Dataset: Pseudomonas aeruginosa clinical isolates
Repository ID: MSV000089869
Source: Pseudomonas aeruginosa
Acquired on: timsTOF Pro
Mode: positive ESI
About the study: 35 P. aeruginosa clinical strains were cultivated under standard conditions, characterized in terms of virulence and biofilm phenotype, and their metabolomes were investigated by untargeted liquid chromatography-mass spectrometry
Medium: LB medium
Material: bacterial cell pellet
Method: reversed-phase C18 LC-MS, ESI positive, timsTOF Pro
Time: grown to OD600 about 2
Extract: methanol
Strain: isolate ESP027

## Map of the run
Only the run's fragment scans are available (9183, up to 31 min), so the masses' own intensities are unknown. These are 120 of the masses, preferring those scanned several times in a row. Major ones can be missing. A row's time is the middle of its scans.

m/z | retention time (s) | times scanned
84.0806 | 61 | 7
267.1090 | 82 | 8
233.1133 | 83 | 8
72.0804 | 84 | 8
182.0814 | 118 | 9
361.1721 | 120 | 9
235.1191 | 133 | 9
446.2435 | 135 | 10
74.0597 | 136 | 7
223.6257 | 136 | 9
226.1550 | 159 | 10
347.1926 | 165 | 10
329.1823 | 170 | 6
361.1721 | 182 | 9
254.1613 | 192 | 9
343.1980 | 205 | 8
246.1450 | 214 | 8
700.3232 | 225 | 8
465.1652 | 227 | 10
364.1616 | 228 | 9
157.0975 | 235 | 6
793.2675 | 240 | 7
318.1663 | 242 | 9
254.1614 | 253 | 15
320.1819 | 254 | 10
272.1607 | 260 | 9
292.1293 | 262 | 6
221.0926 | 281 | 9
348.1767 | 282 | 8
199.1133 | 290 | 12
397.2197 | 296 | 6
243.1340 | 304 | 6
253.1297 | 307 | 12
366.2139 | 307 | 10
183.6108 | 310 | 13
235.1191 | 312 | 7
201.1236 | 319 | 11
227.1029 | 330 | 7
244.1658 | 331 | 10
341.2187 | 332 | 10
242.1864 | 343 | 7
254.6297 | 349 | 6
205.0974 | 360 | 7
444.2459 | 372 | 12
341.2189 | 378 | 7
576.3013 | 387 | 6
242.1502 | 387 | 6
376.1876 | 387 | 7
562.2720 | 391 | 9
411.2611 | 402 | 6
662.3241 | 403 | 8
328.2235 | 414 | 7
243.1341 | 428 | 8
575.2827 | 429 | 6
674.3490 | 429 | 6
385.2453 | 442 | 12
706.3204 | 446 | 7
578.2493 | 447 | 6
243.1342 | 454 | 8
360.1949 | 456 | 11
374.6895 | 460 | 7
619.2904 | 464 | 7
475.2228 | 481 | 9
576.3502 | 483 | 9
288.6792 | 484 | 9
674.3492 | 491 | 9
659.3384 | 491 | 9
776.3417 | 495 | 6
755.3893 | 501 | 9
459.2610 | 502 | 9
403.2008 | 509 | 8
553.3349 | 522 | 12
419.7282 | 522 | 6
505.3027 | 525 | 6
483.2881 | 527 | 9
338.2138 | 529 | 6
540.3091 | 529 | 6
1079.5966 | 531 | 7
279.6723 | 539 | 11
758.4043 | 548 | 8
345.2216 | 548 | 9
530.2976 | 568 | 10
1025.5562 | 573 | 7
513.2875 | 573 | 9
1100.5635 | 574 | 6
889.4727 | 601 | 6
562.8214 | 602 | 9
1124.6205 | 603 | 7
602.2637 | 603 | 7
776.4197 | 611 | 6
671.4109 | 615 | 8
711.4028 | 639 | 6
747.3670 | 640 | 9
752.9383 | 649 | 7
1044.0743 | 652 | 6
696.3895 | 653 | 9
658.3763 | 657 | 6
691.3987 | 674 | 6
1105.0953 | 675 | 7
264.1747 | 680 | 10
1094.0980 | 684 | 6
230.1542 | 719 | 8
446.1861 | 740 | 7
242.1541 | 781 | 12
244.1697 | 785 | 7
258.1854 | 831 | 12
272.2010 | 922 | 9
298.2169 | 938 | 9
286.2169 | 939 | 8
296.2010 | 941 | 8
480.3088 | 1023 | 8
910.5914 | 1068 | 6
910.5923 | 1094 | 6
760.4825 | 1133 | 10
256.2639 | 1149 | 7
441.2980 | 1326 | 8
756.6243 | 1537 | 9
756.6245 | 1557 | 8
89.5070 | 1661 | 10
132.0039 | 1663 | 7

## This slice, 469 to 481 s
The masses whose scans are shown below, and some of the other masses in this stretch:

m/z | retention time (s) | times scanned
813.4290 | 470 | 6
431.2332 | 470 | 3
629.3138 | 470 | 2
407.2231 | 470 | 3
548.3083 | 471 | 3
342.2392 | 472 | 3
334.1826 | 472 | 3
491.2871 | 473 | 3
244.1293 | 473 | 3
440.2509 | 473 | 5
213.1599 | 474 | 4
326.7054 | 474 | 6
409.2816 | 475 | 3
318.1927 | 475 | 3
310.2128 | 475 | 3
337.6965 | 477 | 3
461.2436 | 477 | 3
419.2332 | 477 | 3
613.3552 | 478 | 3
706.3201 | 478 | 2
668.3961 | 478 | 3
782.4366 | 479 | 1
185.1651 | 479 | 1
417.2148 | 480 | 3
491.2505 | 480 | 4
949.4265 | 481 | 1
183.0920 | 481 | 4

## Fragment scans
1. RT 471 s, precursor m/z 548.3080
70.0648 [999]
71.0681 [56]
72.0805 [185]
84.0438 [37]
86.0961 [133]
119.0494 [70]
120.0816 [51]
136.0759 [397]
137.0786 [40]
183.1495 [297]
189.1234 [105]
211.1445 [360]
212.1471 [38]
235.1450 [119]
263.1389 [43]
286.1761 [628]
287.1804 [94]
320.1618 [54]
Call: Likely formula C27H41N5O7 ([M+H]+, ion C27H42N5O7+). (p = 0.97). Class: Polypeptides.
Fragment ions:
70.0648 = C4H8N+
72.0805 = C4H10N+
86.0961 = C5H12N+
119.0494 = C8H7O+
120.0816 = C8H10N+
136.0759 = C8H10NO+
183.1495 = C10H19N2O+
189.1234 = C8H17N2O3+
211.1445 = C11H19N2O2+
235.1450 = C13H19N2O2+
263.1389 = C14H19N2O3+
286.1761 = C13H24N3O4+
320.1618 = C16H22N3O4+
Possible structures for C27H41N5O7 [M+H]+ (probability):
0.07 CC(C)CC(NC(=O)C1CCCN1C(=O)C(NC(=O)C(N)Cc1ccc(O)cc1)C(C)C)C(=O)NCC(=O)O (in silico)
0.04 CCC(C)C(NC(=O)C1CCCN1C(=O)C(NC(=O)C(N)Cc1ccc(O)cc1)C(C)C)C(=O)NCC(=O)O (in silico)
0.89 none of these

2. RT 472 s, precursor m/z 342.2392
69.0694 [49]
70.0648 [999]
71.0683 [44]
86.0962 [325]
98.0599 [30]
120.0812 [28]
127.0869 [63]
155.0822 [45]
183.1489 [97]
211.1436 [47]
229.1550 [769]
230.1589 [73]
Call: [M+H]+ of diprotin A (C17H31N3O4); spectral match. CCC(C)C(N)C(=O)N1CCCC1C(=O)NC(C(=O)O)C(C)CC Regioisomers cannot be ruled out by MS2. Belongs to Carboxylic acids and derivatives.
Fragment ions:
69.0694 = C5H9+
70.0648 = C4H8N+
86.0962 = C5H12N+
98.0599 = C5H8NO+
183.1489 = C10H19N2O+ (loss of C7H13NO3)
211.1436 = C11H19N2O2+ (loss of C6H13NO2)
229.1550 = C11H21N2O3+ (loss of C6H11NO)

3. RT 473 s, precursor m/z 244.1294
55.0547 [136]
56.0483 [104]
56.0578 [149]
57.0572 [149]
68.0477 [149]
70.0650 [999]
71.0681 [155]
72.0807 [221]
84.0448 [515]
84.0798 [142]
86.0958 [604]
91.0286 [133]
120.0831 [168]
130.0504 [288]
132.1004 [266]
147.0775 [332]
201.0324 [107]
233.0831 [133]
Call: Likely formula C10H17N3O4 ([M+H]+, ion C10H18N3O4+). (p = 0.82). Class: Carboxylic acids and derivatives.
Fragment ions:
55.0547 = C4H7+ (loss of C6H11N3O4)
70.0650 = C4H8N+ (loss of C6H10N2O4)
72.0807 = C4H10N+ (loss of C6H8N2O4)
84.0448 = C4H6NO+ (loss of C6H12N2O3)
86.0958 = C5H12N+ (loss of C5H6N2O4)
91.0286 = C5H3N2+
130.0504 = C5H8NO3+ (loss of C5H10N2O)
147.0775 = C5H11N2O3+ (loss of C5H7NO)
Possible structures for C10H17N3O4 [M+H]+ (probability):
0.14 Pro-Gln, NC(=O)CCC(NC(=O)C1CCCN1)C(=O)O
0.03 CNC(=O)C(CC(=O)O)NC(=O)C1CCCN1 (in silico)
0.83 none of these

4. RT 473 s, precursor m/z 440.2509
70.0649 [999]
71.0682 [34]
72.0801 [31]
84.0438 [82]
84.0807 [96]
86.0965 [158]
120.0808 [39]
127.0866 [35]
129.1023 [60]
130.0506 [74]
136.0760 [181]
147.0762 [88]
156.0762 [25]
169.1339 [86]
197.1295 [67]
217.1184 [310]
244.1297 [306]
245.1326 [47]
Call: Likely formula C20H33N5O6 ([M+H]+, ion C20H34N5O6+). (p = 0.90). Class: Polypeptides.
Fragment ions:
70.0649 = C4H8N+
84.0438 = C4H6NO+
84.0807 = C5H10N+
86.0965 = C5H12N+
129.1023 = C6H13N2O+
130.0506 = C5H8NO3+
136.0760 = C8H10NO+
147.0762 = C5H11N2O3+
169.1339 = C9H17N2O+
197.1295 = C10H17N2O2+
217.1184 = C9H17N2O4+
244.1297 = C10H18N3O4+ (loss of C10H16N2O2)
Possible structures for C20H33N5O6 [M+H]+ (probability):
0.16 CC(C)C(NC(=O)C1CCCN1)C(=O)N1CCCC1C(=O)NC(CCC(N)=O)C(=O)O (in silico)
0.03 CC(C)C(N)C(=O)N1CCCC1C(=O)N1CCCC1C(=O)NC(CCC(N)=O)C(=O)O (in silico)
0.81 none of these

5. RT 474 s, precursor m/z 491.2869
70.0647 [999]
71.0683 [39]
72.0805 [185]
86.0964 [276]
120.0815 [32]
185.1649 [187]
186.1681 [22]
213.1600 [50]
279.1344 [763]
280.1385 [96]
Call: Likely formula C25H38N4O6 ([M+H]+, ion C25H39N4O6+). (p = 0.99).
Fragment ions:
70.0647 = C4H8N+
72.0805 = C4H10N+
86.0964 = C5H12N+
185.1649 = C10H21N2O+
213.1600 = C11H21N2O2+
279.1344 = C14H19N2O4+
Possible structures for C25H38N4O6 [M+H]+ (probability):
0.08 CCC(C)C(N)C(=O)NC(C(=O)N1CCCC1C(=O)NC(Cc1ccc(O)cc1)C(=O)O)C(C)C (in silico)
0.03 CCC(C)C(NC(=O)C(N)C(C)C)C(=O)N1CCCC1C(=O)NC(Cc1ccc(O)cc1)C(=O)O (in silico)
0.89 none of these

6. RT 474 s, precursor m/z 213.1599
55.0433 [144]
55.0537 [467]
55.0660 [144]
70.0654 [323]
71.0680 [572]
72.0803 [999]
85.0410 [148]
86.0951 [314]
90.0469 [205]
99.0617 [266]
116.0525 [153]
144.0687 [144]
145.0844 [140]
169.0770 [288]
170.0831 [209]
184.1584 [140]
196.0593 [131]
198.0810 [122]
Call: Ion formula C11H21N2O2+; adduct and structure open.

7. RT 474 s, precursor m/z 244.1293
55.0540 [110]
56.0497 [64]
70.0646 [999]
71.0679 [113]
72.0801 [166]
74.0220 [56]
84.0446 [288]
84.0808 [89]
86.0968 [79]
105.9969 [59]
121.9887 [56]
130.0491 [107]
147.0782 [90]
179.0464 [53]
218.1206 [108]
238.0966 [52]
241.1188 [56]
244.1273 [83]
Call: Likely formula C10H17N3O4 ([M+H]+, ion C10H18N3O4+). (p = 0.79). Class: Carboxylic acids and derivatives.
Fragment ions:
55.0540 = C4H7+ (loss of C6H11N3O4)
56.0497 = C3H6N+ (loss of C7H12N2O4)
70.0646 = C4H8N+ (loss of C6H10N2O4)
72.0801 = C4H10N+ (loss of C6H8N2O4)
84.0446 = C4H6NO+ (loss of C6H12N2O3)
84.0808 = C5H10N+ (loss of C5H8N2O4)
86.0968 = C5H12N+ (loss of C5H6N2O4)
130.0491 = C5H8NO3+ (loss of C5H10N2O)
244.1273 = C10H18N3O4+ (precursor)

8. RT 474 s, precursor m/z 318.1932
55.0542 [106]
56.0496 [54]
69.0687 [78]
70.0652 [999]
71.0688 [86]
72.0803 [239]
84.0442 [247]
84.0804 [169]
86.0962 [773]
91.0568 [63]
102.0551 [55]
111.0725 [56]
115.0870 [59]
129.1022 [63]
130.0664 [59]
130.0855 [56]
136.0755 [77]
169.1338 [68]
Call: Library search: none. No formula scored well. By mass alone: 169.1338 C9H17N2O+, 129.1022 C6H13N2O+, 115.0870 C5H11N2O+, 102.0551 C4H8NO2+, 86.0962 C5H12N+, 84.0804 C5H10N+, 84.0442 C4H6NO+, 72.0803 C4H10N+, 70.0652 C4H8N+, 56.0496 C3H6N+, 55.0542 C4H7+.

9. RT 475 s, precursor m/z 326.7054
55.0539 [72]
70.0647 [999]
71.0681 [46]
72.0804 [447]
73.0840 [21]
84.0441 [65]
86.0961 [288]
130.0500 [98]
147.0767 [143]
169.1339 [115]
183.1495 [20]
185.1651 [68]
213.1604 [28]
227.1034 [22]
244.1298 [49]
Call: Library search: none. No formula scored well. By mass alone: 86.0961 C5H12N+, 84.0441 C4H6NO+, 72.0804 C4H10N+, 70.0647 C4H8N+, 55.0539 C4H7+.

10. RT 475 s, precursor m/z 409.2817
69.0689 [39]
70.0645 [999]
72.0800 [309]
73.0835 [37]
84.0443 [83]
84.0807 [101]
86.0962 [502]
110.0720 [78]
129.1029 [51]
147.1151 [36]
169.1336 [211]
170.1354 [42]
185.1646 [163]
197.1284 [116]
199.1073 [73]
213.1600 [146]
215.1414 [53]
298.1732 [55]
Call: Best ion formula, uncertain: C21H37N4O4+. Another ion of the same compound would help confirm this. (p = 0.63).
Fragment ions:
70.0645 = C4H8N+
72.0800 = C4H10N+
84.0443 = C4H6NO+
84.0807 = C5H10N+
86.0962 = C5H12N+
110.0720 = C5H8N3+
129.1029 = C6H13N2O+
169.1336 = C9H17N2O+
185.1646 = C10H21N2O+
197.1284 = C10H17N2O2+
199.1073 = C9H15N2O3+
213.1600 = C11H21N2O2+ (loss of C10H16N2O2)

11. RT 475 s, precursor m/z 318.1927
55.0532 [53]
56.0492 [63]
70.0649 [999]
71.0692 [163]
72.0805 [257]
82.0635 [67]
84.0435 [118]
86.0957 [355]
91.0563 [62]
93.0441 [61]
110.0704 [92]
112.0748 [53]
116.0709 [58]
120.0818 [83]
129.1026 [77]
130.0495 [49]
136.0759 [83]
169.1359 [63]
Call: Best ion formula, uncertain: C16H24N5O2+. (p = 0.57).
Fragment ions:
56.0492 = C3H6N+
70.0649 = C4H8N+
72.0805 = C4H10N+
86.0957 = C5H12N+
93.0441 = C5H5N2+
116.0709 = C5H10NO2+
120.0818 = C8H10N+ (loss of C8H14N4O2)
129.1026 = C6H13N2O+ (loss of C10H11N3O)
136.0759 = C8H10NO+ (loss of C8H14N4O)

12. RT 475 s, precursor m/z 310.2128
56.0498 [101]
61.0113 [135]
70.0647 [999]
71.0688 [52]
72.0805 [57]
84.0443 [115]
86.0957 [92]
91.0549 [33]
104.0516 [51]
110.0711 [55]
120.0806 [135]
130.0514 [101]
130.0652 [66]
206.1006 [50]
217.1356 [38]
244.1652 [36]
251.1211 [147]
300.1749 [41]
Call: Best ion formula, uncertain: C16H28N3O3+. (p = 0.51).
Fragment ions:
56.0498 = C3H6N+
70.0647 = C4H8N+
72.0805 = C4H10N+
84.0443 = C4H6NO+
86.0957 = C5H12N+
110.0711 = C5H8N3+
120.0806 = C8H10N+ (loss of C8H18N2O3)
130.0652 = C9H8N+

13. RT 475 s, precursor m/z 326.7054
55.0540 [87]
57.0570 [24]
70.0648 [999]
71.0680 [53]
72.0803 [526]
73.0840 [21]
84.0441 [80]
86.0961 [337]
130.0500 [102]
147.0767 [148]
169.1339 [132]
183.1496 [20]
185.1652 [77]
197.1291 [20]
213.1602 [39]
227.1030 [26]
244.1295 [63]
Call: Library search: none. No formula scored well. By mass alone: 86.0961 C5H12N+, 84.0441 C4H6NO+, 72.0803 C4H10N+, 70.0648 C4H8N+, 55.0540 C4H7+.

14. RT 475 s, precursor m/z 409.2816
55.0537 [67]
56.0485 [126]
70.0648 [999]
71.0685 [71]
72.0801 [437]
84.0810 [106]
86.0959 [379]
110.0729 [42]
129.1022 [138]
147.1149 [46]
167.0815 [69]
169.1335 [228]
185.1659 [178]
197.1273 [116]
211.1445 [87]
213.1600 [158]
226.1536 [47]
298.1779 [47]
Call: Best ion formula, uncertain: C21H37N4O4+. Another ion of the same compound would help confirm this. (p = 0.60).
Fragment ions:
55.0537 = C4H7+
70.0648 = C4H8N+
72.0801 = C4H10N+
84.0810 = C5H10N+
86.0959 = C5H12N+
129.1022 = C6H13N2O+
167.0815 = C8H11N2O2+
169.1335 = C9H17N2O+
185.1659 = C10H21N2O+
211.1445 = C11H19N2O2+ (loss of C10H18N2O2)
213.1600 = C11H21N2O2+ (loss of C10H16N2O2)

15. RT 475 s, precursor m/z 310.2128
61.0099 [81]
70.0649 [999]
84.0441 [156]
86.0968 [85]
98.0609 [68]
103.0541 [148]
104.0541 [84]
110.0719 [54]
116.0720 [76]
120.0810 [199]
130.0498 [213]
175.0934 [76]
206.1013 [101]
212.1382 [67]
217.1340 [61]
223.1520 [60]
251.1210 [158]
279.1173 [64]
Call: Best ion formula, uncertain: C16H28N3O3+. (p = 0.51).
Fragment ions:
70.0649 = C4H8N+
84.0441 = C4H6NO+
86.0968 = C5H12N+
98.0609 = C5H8NO+
103.0541 = C8H7+
110.0719 = C5H8N3+
120.0810 = C8H10N+ (loss of C8H18N2O3)
130.0498 = C5H8NO3+ (loss of C11H20N2)
217.1340 = C13H17N2O+

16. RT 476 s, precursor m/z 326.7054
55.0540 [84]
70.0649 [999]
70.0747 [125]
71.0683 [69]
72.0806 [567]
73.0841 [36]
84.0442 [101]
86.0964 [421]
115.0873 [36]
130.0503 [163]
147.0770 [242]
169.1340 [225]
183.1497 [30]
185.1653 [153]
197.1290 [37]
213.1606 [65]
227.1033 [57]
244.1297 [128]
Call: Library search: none. No formula scored well. By mass alone: 86.0964 C5H12N+, 84.0442 C4H6NO+, 72.0806 C4H10N+, 70.0649 C4H8N+, 55.0540 C4H7+.

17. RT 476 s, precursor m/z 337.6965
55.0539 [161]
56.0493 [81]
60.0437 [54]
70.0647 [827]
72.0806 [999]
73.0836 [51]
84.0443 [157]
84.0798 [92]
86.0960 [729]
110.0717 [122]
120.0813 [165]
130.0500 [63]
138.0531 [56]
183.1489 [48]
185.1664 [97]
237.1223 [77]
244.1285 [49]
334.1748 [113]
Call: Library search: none. No formula scored well. By mass alone: 130.0500 C5H8NO3+, 120.0813 C8H10N+, 110.0717 C5H8N3+, 86.0960 C5H12N+, 84.0443 C4H6NO+, 72.0806 C4H10N+, 70.0647 C4H8N+, 56.0493 C3H6N+, 55.0539 C4H7+.

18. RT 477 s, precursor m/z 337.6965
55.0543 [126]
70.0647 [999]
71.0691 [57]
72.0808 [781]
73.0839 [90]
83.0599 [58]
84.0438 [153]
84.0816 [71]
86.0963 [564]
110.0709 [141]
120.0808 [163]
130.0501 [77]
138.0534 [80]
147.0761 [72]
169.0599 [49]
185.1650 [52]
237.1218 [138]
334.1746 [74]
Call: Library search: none. No formula scored well. By mass alone: 130.0501 C5H8NO3+, 120.0808 C8H10N+, 110.0709 C5H8N3+, 86.0963 C5H12N+, 84.0816 C5H10N+, 83.0599 C4H7N2+, 72.0808 C4H10N+, 70.0647 C4H8N+, 55.0543 C4H7+.

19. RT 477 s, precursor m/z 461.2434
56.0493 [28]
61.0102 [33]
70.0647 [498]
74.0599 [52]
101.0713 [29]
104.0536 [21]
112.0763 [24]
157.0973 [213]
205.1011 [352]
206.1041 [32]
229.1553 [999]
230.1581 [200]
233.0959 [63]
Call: Ion formula C20H37N4O6S+; adduct and structure open. (p = 1.00). Class: Carboxylic acids and derivatives.
Fragment ions:
70.0647 = C4H8N+
74.0599 = C3H8NO+
157.0973 = C7H13N2O2+
229.1553 = C11H21N2O3+

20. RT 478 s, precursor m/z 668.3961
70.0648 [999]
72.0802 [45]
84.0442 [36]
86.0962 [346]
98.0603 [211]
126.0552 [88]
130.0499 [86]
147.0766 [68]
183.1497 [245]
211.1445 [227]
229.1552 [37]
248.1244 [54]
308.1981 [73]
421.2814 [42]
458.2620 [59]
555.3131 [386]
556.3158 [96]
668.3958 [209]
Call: Tentatively CCC(C)C(N)C(=O)N1CCCC1C(=O)N1CCCC1C(=O)NC(CC(C)C)C(=O)NC(C(=O)NC(CCC(N)=O)C(=O)O)C(C)O or a related isomer (C31H53N7O9, [M+H]+). (p = 0.52). Class: Polypeptides.
Fragment ions:
70.0648 = C4H8N+
72.0802 = C4H10N+
86.0962 = C5H12N+
98.0603 = C5H8NO+
126.0552 = C6H8NO2+
130.0499 = C5H8NO3+
147.0766 = C5H11N2O3+
183.1497 = C10H19N2O+
211.1445 = C11H19N2O2+
248.1244 = C9H18N3O5+
308.1981 = C16H26N3O3+
458.2620 = C20H36N5O7+
555.3131 = C25H43N6O8+ (loss of C6H11NO)
668.3958 = C31H54N7O9+ (precursor)
Possible structures for C31H53N7O9 [M+H]+ (probability):
0.20 CCC(C)C(N)C(=O)N1CCCC1C(=O)N1CCCC1C(=O)NC(CC(C)C)C(=O)NC(C(=O)NC(CCC(N)=O)C(=O)O)C(C)O
0.80 none of these

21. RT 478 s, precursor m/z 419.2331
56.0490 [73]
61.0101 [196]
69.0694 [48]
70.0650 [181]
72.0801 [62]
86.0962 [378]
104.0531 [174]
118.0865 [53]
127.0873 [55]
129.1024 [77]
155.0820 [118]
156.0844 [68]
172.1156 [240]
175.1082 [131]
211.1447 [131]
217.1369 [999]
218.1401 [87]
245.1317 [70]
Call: Likely formula C18H34N4O5S ([M+H]+, ion C18H35N4O5S+). (p = 0.97). Class: Polypeptides.
Fragment ions:
56.0490 = C3H6N+
61.0101 = C2H5S+
69.0694 = C5H9+
70.0650 = C4H8N+
72.0801 = C4H10N+
86.0962 = C5H12N+
104.0531 = C4H10NS+
118.0865 = C5H12NO2+
127.0873 = C6H11N2O+
129.1024 = C6H13N2O+
155.0820 = C7H11N2O2+
156.0844 = C8H14NS+
172.1156 = C9H18NS+
175.1082 = C7H15N2O3+
211.1447 = C11H19N2O2+
217.1369 = C10H21N2OS+
245.1317 = C11H21N2O2S+ (loss of C7H14N2O3)
Possible structures for C18H34N4O5S [M+H]+ (probability):
0.07 CSCCC(N)C(=O)NC(CC(C)C)C(=O)NCC(=O)NC(C(=O)O)C(C)C (in silico)
0.05 CCC(C)C(NC(=O)C(N)CCSC)C(=O)NCC(=O)NC(C(=O)O)C(C)C (in silico)
0.88 none of these

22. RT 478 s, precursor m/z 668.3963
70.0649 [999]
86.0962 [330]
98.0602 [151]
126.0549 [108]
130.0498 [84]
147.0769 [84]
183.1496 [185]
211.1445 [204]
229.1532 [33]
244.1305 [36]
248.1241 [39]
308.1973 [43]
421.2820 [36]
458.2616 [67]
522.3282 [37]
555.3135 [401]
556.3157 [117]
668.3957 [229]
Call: Tentatively CCC(C)C(N)C(=O)N1CCCC1C(=O)N1CCCC1C(=O)NC(CC(C)C)C(=O)NC(C(=O)NC(CCC(N)=O)C(=O)O)C(C)O or a related isomer (C31H53N7O9, [M+H]+). (p = 0.52). Class: Polypeptides.
Fragment ions:
70.0649 = C4H8N+
86.0962 = C5H12N+
98.0602 = C5H8NO+
126.0549 = C6H8NO2+
130.0498 = C5H8NO3+
147.0769 = C5H11N2O3+
183.1496 = C10H19N2O+
211.1445 = C11H19N2O2+
308.1973 = C16H26N3O3+
458.2616 = C20H36N5O7+
555.3135 = C25H43N6O8+ (loss of C6H11NO)
668.3957 = C31H54N7O9+ (precursor)
Possible structures for C31H53N7O9 [M+H]+ (probability):
0.20 CCC(C)C(N)C(=O)N1CCCC1C(=O)N1CCCC1C(=O)NC(CC(C)C)C(=O)NC(C(=O)NC(CCC(N)=O)C(=O)O)C(C)O
0.80 none of these

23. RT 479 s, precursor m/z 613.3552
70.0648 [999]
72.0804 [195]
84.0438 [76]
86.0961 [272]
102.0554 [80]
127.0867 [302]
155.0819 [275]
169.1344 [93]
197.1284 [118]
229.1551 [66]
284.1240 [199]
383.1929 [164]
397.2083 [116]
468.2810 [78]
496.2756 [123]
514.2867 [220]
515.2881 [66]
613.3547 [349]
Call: Likely formula C28H48N6O9 ([M+H]+, ion C28H49N6O9+). (p = 0.95).
Fragment ions:
70.0648 = C4H8N+
72.0804 = C4H10N+
84.0438 = C4H6NO+
86.0961 = C5H12N+
102.0554 = C4H8NO2+
127.0867 = C6H11N2O+
155.0819 = C7H11N2O2+
169.1344 = C9H17N2O+
197.1284 = C10H17N2O2+
229.1551 = C11H21N2O3+
284.1240 = C12H18N3O5+
383.1929 = C17H27N4O6+
397.2083 = C18H29N4O6+
468.2810 = C22H38N5O6+ (loss of C6H11NO3)
496.2756 = C23H38N5O7+ (loss of C5H11NO2)
514.2867 = C23H40N5O8+ (loss of C5H9NO)
613.3547 = C28H49N6O9+ (precursor)

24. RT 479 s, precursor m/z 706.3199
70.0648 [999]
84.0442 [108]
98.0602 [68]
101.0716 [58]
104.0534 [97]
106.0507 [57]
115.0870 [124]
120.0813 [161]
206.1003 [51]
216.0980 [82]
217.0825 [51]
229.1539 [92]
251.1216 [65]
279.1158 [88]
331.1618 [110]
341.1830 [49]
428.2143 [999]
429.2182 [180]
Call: Likely formula C32H47N7O9S ([M+H]+, ion C32H48N7O9S+). (p = 0.94). Class: Polypeptides.
Fragment ions:
70.0648 = C4H8N+
84.0442 = C4H6NO+
98.0602 = C5H8NO+
101.0716 = C4H9N2O+
104.0534 = C4H10NS+
106.0507 = C3H8NO3+
115.0870 = C5H11N2O+
120.0813 = C8H10N+
216.0980 = C8H14N3O4+
217.0825 = C8H13N2O5+
251.1216 = C13H19N2OS+
279.1158 = C14H19N2O2S+
331.1618 = C13H23N4O6+
341.1830 = C15H25N4O5+
428.2143 = C18H30N5O7+
Possible structures for C32H47N7O9S [M+H]+ (probability):
0.18 CSCCC(N)C(=O)NC(Cc1ccccc1)C(=O)N1CCCC1C(=O)N1CCCC1C(=O)NC(CCC(N)=O)C(=O)NC(CO)C(=O)O (in silico)
0.82 none of these

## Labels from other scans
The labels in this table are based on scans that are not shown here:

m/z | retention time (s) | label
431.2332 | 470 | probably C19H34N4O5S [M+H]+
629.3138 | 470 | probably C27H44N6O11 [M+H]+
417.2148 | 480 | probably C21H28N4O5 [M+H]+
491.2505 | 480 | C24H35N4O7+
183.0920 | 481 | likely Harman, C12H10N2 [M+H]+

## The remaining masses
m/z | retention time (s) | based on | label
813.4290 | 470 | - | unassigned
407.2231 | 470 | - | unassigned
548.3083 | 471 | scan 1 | probably C27H41N5O7 [M+H]+
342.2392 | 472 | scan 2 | putatively diprotin A or an isomer, C17H31N3O4 [M+H]+
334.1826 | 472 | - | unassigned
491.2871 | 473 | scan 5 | probably C25H38N4O6 [M+H]+
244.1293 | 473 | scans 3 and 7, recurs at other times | probably C10H17N3O4 [M+H]+ (perhaps background, or a peak's tail)
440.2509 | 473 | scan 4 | probably C20H33N5O6 [M+H]+
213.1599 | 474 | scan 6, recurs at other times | probably C11H21N2O2+ (perhaps background, or a peak's tail)
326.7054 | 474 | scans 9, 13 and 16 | unassigned
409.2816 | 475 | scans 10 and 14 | tentatively C21H37N4O4+
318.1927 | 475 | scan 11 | tentatively C16H24N5O2+
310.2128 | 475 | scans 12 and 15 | tentatively C16H28N3O3+
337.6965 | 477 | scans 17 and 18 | unassigned
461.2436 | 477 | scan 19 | C20H37N4O6S+
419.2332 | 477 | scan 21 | probably C18H34N4O5S [M+H]+
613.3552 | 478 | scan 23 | probably C28H48N6O9 [M+H]+
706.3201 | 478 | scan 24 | probably C32H47N7O9S [M+H]+
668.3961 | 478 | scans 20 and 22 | tentatively CCC(C)C(N)C(=O)N1CCCC1C(=O)N1CCCC1C(=O)NC(CC(C)C)C(=O)NC(C(=O)NC(CCC(N)=O)C(=O)O)C(C)O or an isomer, C31H53N7O9 [M+H]+
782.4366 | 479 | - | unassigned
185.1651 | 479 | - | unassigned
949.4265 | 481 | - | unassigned